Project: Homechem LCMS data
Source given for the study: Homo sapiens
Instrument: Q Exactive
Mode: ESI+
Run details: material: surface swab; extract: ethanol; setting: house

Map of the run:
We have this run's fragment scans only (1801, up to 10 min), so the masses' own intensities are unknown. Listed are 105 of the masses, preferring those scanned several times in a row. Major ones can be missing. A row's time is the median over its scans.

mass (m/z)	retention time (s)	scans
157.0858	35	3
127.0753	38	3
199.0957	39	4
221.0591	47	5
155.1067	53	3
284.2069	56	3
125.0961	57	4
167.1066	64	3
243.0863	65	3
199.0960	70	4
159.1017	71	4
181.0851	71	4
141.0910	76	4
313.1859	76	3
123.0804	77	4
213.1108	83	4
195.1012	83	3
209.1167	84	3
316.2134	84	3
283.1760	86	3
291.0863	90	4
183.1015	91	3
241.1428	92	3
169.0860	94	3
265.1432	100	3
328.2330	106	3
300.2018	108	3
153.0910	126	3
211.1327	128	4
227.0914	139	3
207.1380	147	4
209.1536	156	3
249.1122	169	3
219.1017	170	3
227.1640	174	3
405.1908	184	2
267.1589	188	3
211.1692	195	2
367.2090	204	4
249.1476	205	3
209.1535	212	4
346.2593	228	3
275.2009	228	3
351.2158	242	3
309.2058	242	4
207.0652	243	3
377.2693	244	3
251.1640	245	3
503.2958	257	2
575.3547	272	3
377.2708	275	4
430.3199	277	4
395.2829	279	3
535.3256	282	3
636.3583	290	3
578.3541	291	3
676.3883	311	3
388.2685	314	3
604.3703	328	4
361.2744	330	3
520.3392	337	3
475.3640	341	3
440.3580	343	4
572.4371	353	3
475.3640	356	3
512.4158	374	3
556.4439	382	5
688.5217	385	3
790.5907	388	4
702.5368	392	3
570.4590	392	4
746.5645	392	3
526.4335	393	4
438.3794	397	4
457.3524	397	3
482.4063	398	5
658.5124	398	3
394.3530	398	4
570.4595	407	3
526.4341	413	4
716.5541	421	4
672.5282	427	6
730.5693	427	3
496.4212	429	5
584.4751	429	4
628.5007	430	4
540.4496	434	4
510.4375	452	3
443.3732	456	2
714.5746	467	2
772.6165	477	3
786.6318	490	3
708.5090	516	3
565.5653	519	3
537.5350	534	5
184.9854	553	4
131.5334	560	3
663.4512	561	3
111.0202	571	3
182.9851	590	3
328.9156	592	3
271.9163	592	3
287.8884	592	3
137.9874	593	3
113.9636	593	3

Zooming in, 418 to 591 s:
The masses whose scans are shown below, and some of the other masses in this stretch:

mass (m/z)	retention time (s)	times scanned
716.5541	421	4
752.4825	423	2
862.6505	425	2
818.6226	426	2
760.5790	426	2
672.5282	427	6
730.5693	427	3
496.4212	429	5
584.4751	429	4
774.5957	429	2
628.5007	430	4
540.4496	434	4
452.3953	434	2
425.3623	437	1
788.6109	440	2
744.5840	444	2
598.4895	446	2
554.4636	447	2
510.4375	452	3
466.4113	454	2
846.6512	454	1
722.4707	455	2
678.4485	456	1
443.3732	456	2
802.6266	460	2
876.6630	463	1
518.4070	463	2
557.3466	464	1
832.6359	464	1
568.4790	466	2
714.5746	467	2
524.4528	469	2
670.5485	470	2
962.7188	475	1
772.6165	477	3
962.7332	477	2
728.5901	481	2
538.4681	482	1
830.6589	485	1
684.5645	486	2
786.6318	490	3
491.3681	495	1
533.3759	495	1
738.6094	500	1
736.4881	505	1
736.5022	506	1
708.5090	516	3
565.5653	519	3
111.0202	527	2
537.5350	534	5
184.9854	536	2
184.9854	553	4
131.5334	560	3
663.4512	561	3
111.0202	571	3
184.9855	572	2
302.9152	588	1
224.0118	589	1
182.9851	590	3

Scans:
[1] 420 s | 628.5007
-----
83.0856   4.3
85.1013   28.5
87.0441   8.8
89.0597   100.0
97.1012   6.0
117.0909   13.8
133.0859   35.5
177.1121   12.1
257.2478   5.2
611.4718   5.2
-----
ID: Composition C32H70NO10+; not identified further. Class: Organooxygen compounds.
Fragment ions:
- 83.0856 = C6H11+
- 85.1013 = C6H13+
- 87.0441 = C4H7O2+
- 89.0597 = C4H9O2+
- 97.1012 = C7H13+
- 117.0909 = C6H13O2+
- 133.0859 = C6H13O3+
- 177.1121 = C8H17O4+
- 257.2478 = C16H33O2+
- 611.4718 = C32H67O10+ (loss of NH3)

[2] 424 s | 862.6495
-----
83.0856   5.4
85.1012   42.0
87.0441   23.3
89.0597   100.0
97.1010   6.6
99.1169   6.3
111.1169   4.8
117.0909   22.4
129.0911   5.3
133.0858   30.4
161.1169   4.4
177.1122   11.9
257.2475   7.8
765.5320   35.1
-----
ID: Ion C43H92NO15+, likely [M+NH4]+ of C43H88O15; structure open. Class: Organooxygen compounds.
Fragment ions:
- 83.0856 = C6H11+
- 85.1012 = C6H13+
- 87.0441 = C4H7O2+
- 89.0597 = C4H9O2+
- 97.1010 = C7H13+
- 99.1169 = C7H15+
- 111.1169 = C8H15+
- 117.0909 = C6H13O2+
- 129.0911 = C7H13O2+
- 133.0858 = C6H13O3+
- 161.1169 = C8H17O3+
- 177.1122 = C8H17O4+
- 257.2475 = C16H33O2+

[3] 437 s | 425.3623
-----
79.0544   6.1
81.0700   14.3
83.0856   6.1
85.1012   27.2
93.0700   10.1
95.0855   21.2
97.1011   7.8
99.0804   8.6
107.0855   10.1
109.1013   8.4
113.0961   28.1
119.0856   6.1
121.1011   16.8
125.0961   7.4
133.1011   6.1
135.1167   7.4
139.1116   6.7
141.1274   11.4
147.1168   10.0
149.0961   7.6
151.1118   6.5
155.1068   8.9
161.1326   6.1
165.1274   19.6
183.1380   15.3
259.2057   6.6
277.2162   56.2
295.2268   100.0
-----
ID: Formula C26H48O4 ([M+H]+), rings plus double bonds: 3. No structure assigned.
Fragment ions:
- 79.0544 = C6H7+
- 81.0700 = C6H9+
- 83.0856 = C6H11+
- 85.1012 = C6H13+
- 93.0700 = C7H9+
- 95.0855 = C7H11+
- 97.1011 = C7H13+
- 99.0804 = C6H11O+
- 107.0855 = C8H11+
- 109.1013 = C8H13+
- 113.0961 = C7H13O+
- 119.0856 = C9H11+
- 121.1011 = C9H13+
- 125.0961 = C8H13O+
- 133.1011 = C10H13+
- 135.1167 = C10H15+
- 139.1116 = C9H15O+
- 141.1274 = C9H17O+
- 147.1168 = C11H15+
- 149.0961 = C10H13O+
- 151.1118 = C10H15O+
- 155.1068 = C9H15O2+
- 161.1326 = C12H17+
- 165.1274 = C11H17O+
- 183.1380 = C11H19O2+
- 295.2268 = C18H31O3+ (loss of C8H18O)

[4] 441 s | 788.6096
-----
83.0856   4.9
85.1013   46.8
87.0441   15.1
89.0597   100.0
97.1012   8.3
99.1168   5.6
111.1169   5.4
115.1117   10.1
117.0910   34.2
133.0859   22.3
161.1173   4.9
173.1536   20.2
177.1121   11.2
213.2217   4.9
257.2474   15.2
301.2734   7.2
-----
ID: Ion C40H86NO13+, likely [M+NH4]+ of C40H82O13; structure open. Class: Organooxygen compounds.
Fragment ions:
- 83.0856 = C6H11+
- 85.1013 = C6H13+
- 87.0441 = C4H7O2+
- 89.0597 = C4H9O2+
- 97.1012 = C7H13+
- 99.1168 = C7H15+
- 111.1169 = C8H15+
- 115.1117 = C7H15O+
- 117.0910 = C6H13O2+
- 133.0859 = C6H13O3+
- 161.1173 = C8H17O3+
- 173.1536 = C10H21O2+
- 177.1121 = C8H17O4+
- 213.2217 = C14H29O+
- 257.2474 = C16H33O2+
- 301.2734 = C18H37O3+

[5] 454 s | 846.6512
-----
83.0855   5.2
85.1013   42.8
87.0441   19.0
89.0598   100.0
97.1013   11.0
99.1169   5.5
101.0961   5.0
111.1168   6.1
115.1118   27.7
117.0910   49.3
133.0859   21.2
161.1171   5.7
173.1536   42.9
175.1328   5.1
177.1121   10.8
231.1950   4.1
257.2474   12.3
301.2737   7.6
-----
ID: Ion C43H92NO14+, likely [M+NH4]+ of C43H88O14; structure open. Class: Organooxygen compounds.
Fragment ions:
- 83.0855 = C6H11+
- 85.1013 = C6H13+
- 87.0441 = C4H7O2+
- 89.0598 = C4H9O2+
- 97.1013 = C7H13+
- 99.1169 = C7H15+
- 101.0961 = C6H13O+
- 111.1168 = C8H15+
- 115.1118 = C7H15O+
- 117.0910 = C6H13O2+
- 133.0859 = C6H13O3+
- 161.1171 = C8H17O3+
- 173.1536 = C10H21O2+
- 175.1328 = C9H19O3+
- 177.1121 = C8H17O4+
- 231.1950 = C13H27O3+
- 257.2474 = C16H33O2+
- 301.2737 = C18H37O3+

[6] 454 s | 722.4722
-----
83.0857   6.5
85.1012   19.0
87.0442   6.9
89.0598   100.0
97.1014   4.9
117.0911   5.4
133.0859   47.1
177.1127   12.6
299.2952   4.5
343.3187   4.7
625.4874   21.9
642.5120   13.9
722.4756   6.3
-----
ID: Fragments with one fitting formula: 133.0859 C6H13O3+, 117.0911 C6H13O2+, 89.0598 C4H9O2+, 87.0442 C4H7O2+, 85.1012 C6H13+, 83.0857 C6H11+.

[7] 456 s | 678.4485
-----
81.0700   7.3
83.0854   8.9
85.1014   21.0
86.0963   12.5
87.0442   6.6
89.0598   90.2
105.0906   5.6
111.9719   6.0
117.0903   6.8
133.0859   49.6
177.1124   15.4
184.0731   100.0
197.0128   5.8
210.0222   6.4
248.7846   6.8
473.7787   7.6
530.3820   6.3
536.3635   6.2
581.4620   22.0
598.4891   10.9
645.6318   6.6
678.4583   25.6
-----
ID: Lipid: PC O-30:7 (C38H64NO7P, [M+H]+). Only the total of carbons and double bonds is known.
Fragment ions:
- 81.0700 = C6H9+
- 83.0854 = C6H11+
- 85.1014 = C6H13+
- 86.0963 = C5H12N+
- 87.0442 = C4H7O2+
- 105.0906 = C5H13O2+
- 117.0903 = C6H13O2+
- 184.0731 = C5H15NO4P+

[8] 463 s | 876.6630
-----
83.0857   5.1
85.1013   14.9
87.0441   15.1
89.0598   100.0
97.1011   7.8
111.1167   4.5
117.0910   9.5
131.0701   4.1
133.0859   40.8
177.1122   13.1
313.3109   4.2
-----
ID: Ion C44H94NO15+, likely [M+NH4]+ of C44H90O15; structure open. Class: Organooxygen compounds.
Candidates for C44H90O15 [M+NH4]+, with the chance of each:
- CCCCCCCCCCCCCCCCOCCOCCOCCOCCOCCOCCOCCOCCOCCOCCOCCOCCOCCOCCO: 0.43
- none of these: 0.57
Fragment ions:
- 83.0857 = C6H11+
- 85.1013 = C6H13+
- 87.0441 = C4H7O2+
- 89.0598 = C4H9O2+
- 97.1011 = C7H13+
- 111.1167 = C8H15+
- 117.0910 = C6H13O2+
- 131.0701 = C6H11O3+
- 133.0859 = C6H13O3+
- 177.1122 = C8H17O4+
- 313.3109 = C20H41O2+

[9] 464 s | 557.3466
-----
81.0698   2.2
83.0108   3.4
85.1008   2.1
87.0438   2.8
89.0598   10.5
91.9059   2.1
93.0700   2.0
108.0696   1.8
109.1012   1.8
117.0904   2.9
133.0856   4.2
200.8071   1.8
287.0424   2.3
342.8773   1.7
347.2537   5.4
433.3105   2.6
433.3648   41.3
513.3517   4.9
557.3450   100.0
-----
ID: Formula candidates: C25H53N2O9S+ 0.27. Fragments with one fitting formula: 133.0856 C6H13O3+, 89.0598 C4H9O2+, 87.0438 C4H7O2+, 81.0698 C6H9+.

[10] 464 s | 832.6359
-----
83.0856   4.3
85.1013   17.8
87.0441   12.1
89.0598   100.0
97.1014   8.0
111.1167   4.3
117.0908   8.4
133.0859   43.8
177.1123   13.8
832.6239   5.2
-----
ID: Ion C42H90NO14+, likely [M+NH4]+ of C42H86O14; structure open. Class: Organooxygen compounds.
Fragment ions:
- 83.0856 = C6H11+
- 85.1013 = C6H13+
- 87.0441 = C4H7O2+
- 89.0598 = C4H9O2+
- 97.1014 = C7H13+
- 111.1167 = C8H15+
- 117.0908 = C6H13O2+
- 133.0859 = C6H13O3+
- 177.1123 = C8H17O4+

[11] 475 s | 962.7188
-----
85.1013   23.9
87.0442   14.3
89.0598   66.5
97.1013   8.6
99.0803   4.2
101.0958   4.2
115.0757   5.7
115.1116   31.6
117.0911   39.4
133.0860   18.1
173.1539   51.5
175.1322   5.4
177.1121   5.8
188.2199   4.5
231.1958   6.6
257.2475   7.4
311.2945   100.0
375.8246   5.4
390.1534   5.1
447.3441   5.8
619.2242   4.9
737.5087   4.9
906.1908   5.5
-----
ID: Fragments with one fitting formula: 173.1539 C10H21O2+, 133.0860 C6H13O3+, 117.0911 C6H13O2+, 115.1116 C7H15O+, 115.0757 C6H11O2+, 97.1013 C7H13+, 89.0598 C4H9O2+, 87.0442 C4H7O2+, 85.1013 C6H13+.

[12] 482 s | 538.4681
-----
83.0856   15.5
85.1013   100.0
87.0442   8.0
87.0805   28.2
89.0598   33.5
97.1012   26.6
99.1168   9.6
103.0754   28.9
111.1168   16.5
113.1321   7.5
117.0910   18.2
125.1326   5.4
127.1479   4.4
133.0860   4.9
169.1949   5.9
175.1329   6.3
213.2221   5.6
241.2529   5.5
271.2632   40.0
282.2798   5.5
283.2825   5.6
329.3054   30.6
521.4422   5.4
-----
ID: Ion C29H64NO7+, likely [M+NH4]+ of C29H60O7; structure open. Class: Organooxygen compounds.
Fragment ions:
- 83.0856 = C6H11+
- 85.1013 = C6H13+
- 87.0442 = C4H7O2+
- 87.0805 = C5H11O+
- 97.1012 = C7H13+
- 99.1168 = C7H15+
- 103.0754 = C5H11O2+
- 111.1168 = C8H15+
- 113.1321 = C8H17+
- 117.0910 = C6H13O2+
- 125.1326 = C9H17+
- 127.1479 = C9H19+
- 169.1949 = C12H25+
- 175.1329 = C9H19O3+
- 213.2221 = C14H29O+
- 241.2529 = C16H33O+
- 271.2632 = C17H35O2+
- 282.2798 = C18H36NO+
- 521.4422 = C29H61O7+ (loss of NH3)

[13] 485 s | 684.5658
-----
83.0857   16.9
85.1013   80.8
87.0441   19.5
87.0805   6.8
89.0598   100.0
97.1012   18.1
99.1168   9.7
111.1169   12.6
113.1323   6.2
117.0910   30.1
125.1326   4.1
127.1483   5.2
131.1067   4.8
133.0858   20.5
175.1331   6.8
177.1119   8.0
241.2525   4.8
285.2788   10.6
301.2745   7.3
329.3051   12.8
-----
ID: Ion C36H78NO10+, likely [M+NH4]+ of C36H74O10; structure open. Class: Organooxygen compounds.
Fragment ions:
- 83.0857 = C6H11+
- 85.1013 = C6H13+
- 87.0441 = C4H7O2+
- 87.0805 = C5H11O+
- 97.1012 = C7H13+
- 99.1168 = C7H15+
- 111.1169 = C8H15+
- 113.1323 = C8H17+
- 117.0910 = C6H13O2+
- 125.1326 = C9H17+
- 127.1483 = C9H19+
- 131.1067 = C7H15O2+
- 175.1331 = C9H19O3+
- 241.2525 = C16H33O+
- 285.2788 = C18H37O2+
- 301.2745 = C18H37O3+
- 329.3051 = C20H41O3+

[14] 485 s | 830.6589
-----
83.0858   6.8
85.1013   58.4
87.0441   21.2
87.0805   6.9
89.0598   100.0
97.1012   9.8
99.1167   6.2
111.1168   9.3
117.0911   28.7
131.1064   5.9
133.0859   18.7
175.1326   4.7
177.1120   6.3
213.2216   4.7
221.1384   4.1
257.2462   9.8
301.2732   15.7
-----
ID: Ion C43H92NO13+, likely [M+NH4]+ of C43H88O13; structure open. Class: Organooxygen compounds.
Fragment ions:
- 83.0858 = C6H11+
- 85.1013 = C6H13+
- 87.0441 = C4H7O2+
- 87.0805 = C5H11O+
- 89.0598 = C4H9O2+
- 97.1012 = C7H13+
- 99.1167 = C7H15+
- 111.1168 = C8H15+
- 117.0911 = C6H13O2+
- 131.1064 = C7H15O2+
- 133.0859 = C6H13O3+
- 175.1326 = C9H19O3+
- 177.1120 = C8H17O4+
- 213.2216 = C14H29O+
- 221.1384 = C10H21O5+
- 301.2732 = C18H37O3+

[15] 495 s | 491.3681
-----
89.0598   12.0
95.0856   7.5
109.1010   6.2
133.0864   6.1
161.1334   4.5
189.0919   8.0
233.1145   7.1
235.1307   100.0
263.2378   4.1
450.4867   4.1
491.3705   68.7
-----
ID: Ion C28H52NaO5+, likely [M+Na]+ of C28H52O5; structure open.
Fragment ions:
- 95.0856 = C7H11+
- 109.1010 = C8H13+
- 161.1334 = C12H17+
- 189.0919 = C12H13O2+
- 233.1145 = C12H18NaO3+
- 235.1307 = C12H20NaO3+
- 263.2378 = C18H31O+
- 491.3705 = precursor

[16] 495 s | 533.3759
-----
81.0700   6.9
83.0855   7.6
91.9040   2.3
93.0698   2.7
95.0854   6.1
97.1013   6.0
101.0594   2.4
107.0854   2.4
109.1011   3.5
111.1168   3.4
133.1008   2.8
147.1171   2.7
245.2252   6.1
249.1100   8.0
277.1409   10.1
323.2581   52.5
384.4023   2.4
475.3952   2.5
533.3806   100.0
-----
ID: Fragments with one fitting formula: 147.1171 C11H15+, 133.1008 C10H13+, 111.1168 C8H15+, 109.1011 C8H13+, 97.1013 C7H13+, 95.0854 C7H11+, 93.0698 C7H9+, 83.0855 C6H11+, 81.0700 C6H9+.

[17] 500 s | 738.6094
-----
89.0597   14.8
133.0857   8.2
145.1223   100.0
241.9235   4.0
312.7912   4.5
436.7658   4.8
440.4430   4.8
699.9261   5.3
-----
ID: Best ion formula, uncertain: C40H84NO10+. Another ion of the same compound would help confirm this.
Fragment ions:
- 145.1223 = C8H17O2+

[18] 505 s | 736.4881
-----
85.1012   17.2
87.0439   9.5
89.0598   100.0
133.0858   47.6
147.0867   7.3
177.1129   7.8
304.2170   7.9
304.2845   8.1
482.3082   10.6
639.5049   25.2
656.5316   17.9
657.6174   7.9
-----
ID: [M+NH4]+ of C34H70O13S; a weak lead is CCCCCCCCCCCCCCCCOCCOCCOCCOCCOCCOCCOCCOCCOCCOS(=O)(=O)O or something close to it.
Fragment ions:
- 85.1012 = C6H13+
- 87.0439 = C4H7O2+
- 89.0598 = C4H9O2+
- 133.0858 = C6H13O3+
- 177.1129 = C8H17O4+
- 304.2845 = C17H38NO3+
- 639.5049 = C34H71O10+ (loss of H3NO3S)

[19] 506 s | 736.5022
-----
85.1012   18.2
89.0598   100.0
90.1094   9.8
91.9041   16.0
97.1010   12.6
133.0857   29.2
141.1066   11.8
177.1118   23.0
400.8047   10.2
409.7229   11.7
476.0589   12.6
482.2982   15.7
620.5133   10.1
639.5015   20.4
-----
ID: Fragments with one fitting formula: 133.0857 C6H13O3+, 97.1010 C7H13+, 89.0598 C4H9O2+, 85.1012 C6H13+.

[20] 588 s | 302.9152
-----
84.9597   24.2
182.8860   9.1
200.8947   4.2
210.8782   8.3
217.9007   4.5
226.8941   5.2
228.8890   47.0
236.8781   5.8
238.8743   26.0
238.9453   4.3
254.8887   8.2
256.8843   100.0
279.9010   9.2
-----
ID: Reads as inorganic or metal-containing ion.

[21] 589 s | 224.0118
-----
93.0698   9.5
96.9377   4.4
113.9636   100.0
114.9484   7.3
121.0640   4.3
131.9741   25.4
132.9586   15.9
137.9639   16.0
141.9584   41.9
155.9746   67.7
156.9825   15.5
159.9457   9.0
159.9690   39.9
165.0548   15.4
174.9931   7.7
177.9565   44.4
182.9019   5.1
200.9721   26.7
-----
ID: Reads as inorganic or metal-containing ion.

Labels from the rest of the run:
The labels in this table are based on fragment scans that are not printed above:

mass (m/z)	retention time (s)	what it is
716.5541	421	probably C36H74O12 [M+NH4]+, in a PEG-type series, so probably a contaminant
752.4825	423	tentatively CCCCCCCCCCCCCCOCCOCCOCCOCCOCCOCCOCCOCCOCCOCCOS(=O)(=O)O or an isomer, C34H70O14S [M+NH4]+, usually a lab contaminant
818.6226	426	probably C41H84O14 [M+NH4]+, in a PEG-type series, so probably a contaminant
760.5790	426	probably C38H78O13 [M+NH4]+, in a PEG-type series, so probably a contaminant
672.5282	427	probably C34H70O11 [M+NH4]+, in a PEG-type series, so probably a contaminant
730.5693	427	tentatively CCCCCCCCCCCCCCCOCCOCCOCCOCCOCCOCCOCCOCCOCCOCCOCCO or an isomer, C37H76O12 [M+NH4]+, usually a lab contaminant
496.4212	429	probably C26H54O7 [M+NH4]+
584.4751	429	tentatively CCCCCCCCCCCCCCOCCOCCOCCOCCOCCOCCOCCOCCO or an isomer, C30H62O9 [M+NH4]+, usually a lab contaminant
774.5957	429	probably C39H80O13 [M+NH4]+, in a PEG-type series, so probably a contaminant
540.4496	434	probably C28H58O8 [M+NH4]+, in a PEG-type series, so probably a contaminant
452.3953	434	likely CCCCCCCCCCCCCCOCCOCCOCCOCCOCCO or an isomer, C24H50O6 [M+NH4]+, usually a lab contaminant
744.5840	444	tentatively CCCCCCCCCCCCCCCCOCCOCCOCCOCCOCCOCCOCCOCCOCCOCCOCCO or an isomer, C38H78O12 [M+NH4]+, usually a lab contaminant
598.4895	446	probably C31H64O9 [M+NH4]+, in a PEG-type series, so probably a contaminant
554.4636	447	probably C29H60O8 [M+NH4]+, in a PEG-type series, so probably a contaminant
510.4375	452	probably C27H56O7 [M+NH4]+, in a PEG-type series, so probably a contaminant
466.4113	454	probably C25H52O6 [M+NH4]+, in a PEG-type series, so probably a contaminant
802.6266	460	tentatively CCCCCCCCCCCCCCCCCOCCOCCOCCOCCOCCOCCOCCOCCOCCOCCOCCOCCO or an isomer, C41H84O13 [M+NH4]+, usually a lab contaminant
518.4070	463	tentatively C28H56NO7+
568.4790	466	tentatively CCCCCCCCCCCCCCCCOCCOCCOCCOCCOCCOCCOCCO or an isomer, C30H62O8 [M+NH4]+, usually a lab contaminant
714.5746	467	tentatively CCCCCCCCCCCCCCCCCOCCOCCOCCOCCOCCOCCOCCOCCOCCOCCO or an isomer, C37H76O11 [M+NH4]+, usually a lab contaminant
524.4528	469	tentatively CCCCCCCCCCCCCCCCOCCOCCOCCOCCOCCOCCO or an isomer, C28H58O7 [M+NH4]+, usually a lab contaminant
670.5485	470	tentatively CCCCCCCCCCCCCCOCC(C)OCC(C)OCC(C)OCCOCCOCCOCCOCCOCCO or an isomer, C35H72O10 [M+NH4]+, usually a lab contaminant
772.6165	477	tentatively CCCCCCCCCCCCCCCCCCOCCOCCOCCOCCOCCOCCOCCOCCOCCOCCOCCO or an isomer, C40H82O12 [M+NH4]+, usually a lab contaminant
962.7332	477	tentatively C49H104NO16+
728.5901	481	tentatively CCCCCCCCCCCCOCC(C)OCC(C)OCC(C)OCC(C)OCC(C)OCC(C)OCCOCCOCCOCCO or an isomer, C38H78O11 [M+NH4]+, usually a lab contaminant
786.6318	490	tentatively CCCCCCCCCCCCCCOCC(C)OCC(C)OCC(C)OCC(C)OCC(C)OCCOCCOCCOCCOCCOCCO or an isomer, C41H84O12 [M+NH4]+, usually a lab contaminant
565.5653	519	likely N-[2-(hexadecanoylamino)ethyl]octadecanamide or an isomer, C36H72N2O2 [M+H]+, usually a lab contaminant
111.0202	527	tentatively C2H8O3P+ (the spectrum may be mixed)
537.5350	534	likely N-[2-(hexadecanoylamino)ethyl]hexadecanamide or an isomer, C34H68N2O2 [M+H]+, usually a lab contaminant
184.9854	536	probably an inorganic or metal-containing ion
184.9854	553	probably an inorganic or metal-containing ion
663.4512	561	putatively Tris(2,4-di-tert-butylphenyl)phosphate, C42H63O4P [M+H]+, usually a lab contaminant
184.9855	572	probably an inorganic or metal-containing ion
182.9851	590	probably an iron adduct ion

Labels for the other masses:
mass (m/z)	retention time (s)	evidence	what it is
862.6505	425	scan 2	probably C43H88O15 [M+NH4]+, in a PEG-type series, so probably a contaminant
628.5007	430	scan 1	C32H70NO10+, in a PEG-type series, so probably a contaminant
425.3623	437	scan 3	probably C26H48O4 [M+H]+
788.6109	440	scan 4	probably C40H82O13 [M+NH4]+, in a PEG-type series, so probably a contaminant
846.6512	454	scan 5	probably C43H88O14 [M+NH4]+, in a PEG-type series, so probably a contaminant
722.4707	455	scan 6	unassigned
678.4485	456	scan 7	PC O-30:7, C38H64NO7P [M+H]+
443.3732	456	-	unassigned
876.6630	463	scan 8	probably C44H90O15 [M+NH4]+, in a PEG-type series, so probably a contaminant
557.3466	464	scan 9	unassigned
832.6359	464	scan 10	probably C42H86O14 [M+NH4]+, in a PEG-type series, so probably a contaminant
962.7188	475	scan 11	unassigned
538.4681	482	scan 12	probably C29H60O7 [M+NH4]+, in a PEG-type series, so probably a contaminant
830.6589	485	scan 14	probably C43H88O13 [M+NH4]+
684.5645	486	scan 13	probably C36H74O10 [M+NH4]+, in a PEG-type series, so probably a contaminant
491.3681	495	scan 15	probably C28H52O5 [M+Na]+
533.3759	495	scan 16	unassigned
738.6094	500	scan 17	tentatively C40H84NO10+
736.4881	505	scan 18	tentatively CCCCCCCCCCCCCCCCOCCOCCOCCOCCOCCOCCOCCOCCOCCOS(=O)(=O)O or an isomer, C34H70O13S [M+NH4]+, usually a lab contaminant
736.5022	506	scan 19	unassigned
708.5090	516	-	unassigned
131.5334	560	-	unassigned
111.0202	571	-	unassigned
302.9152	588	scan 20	probably an inorganic or metal-containing ion
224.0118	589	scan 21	probably an inorganic or metal-containing ion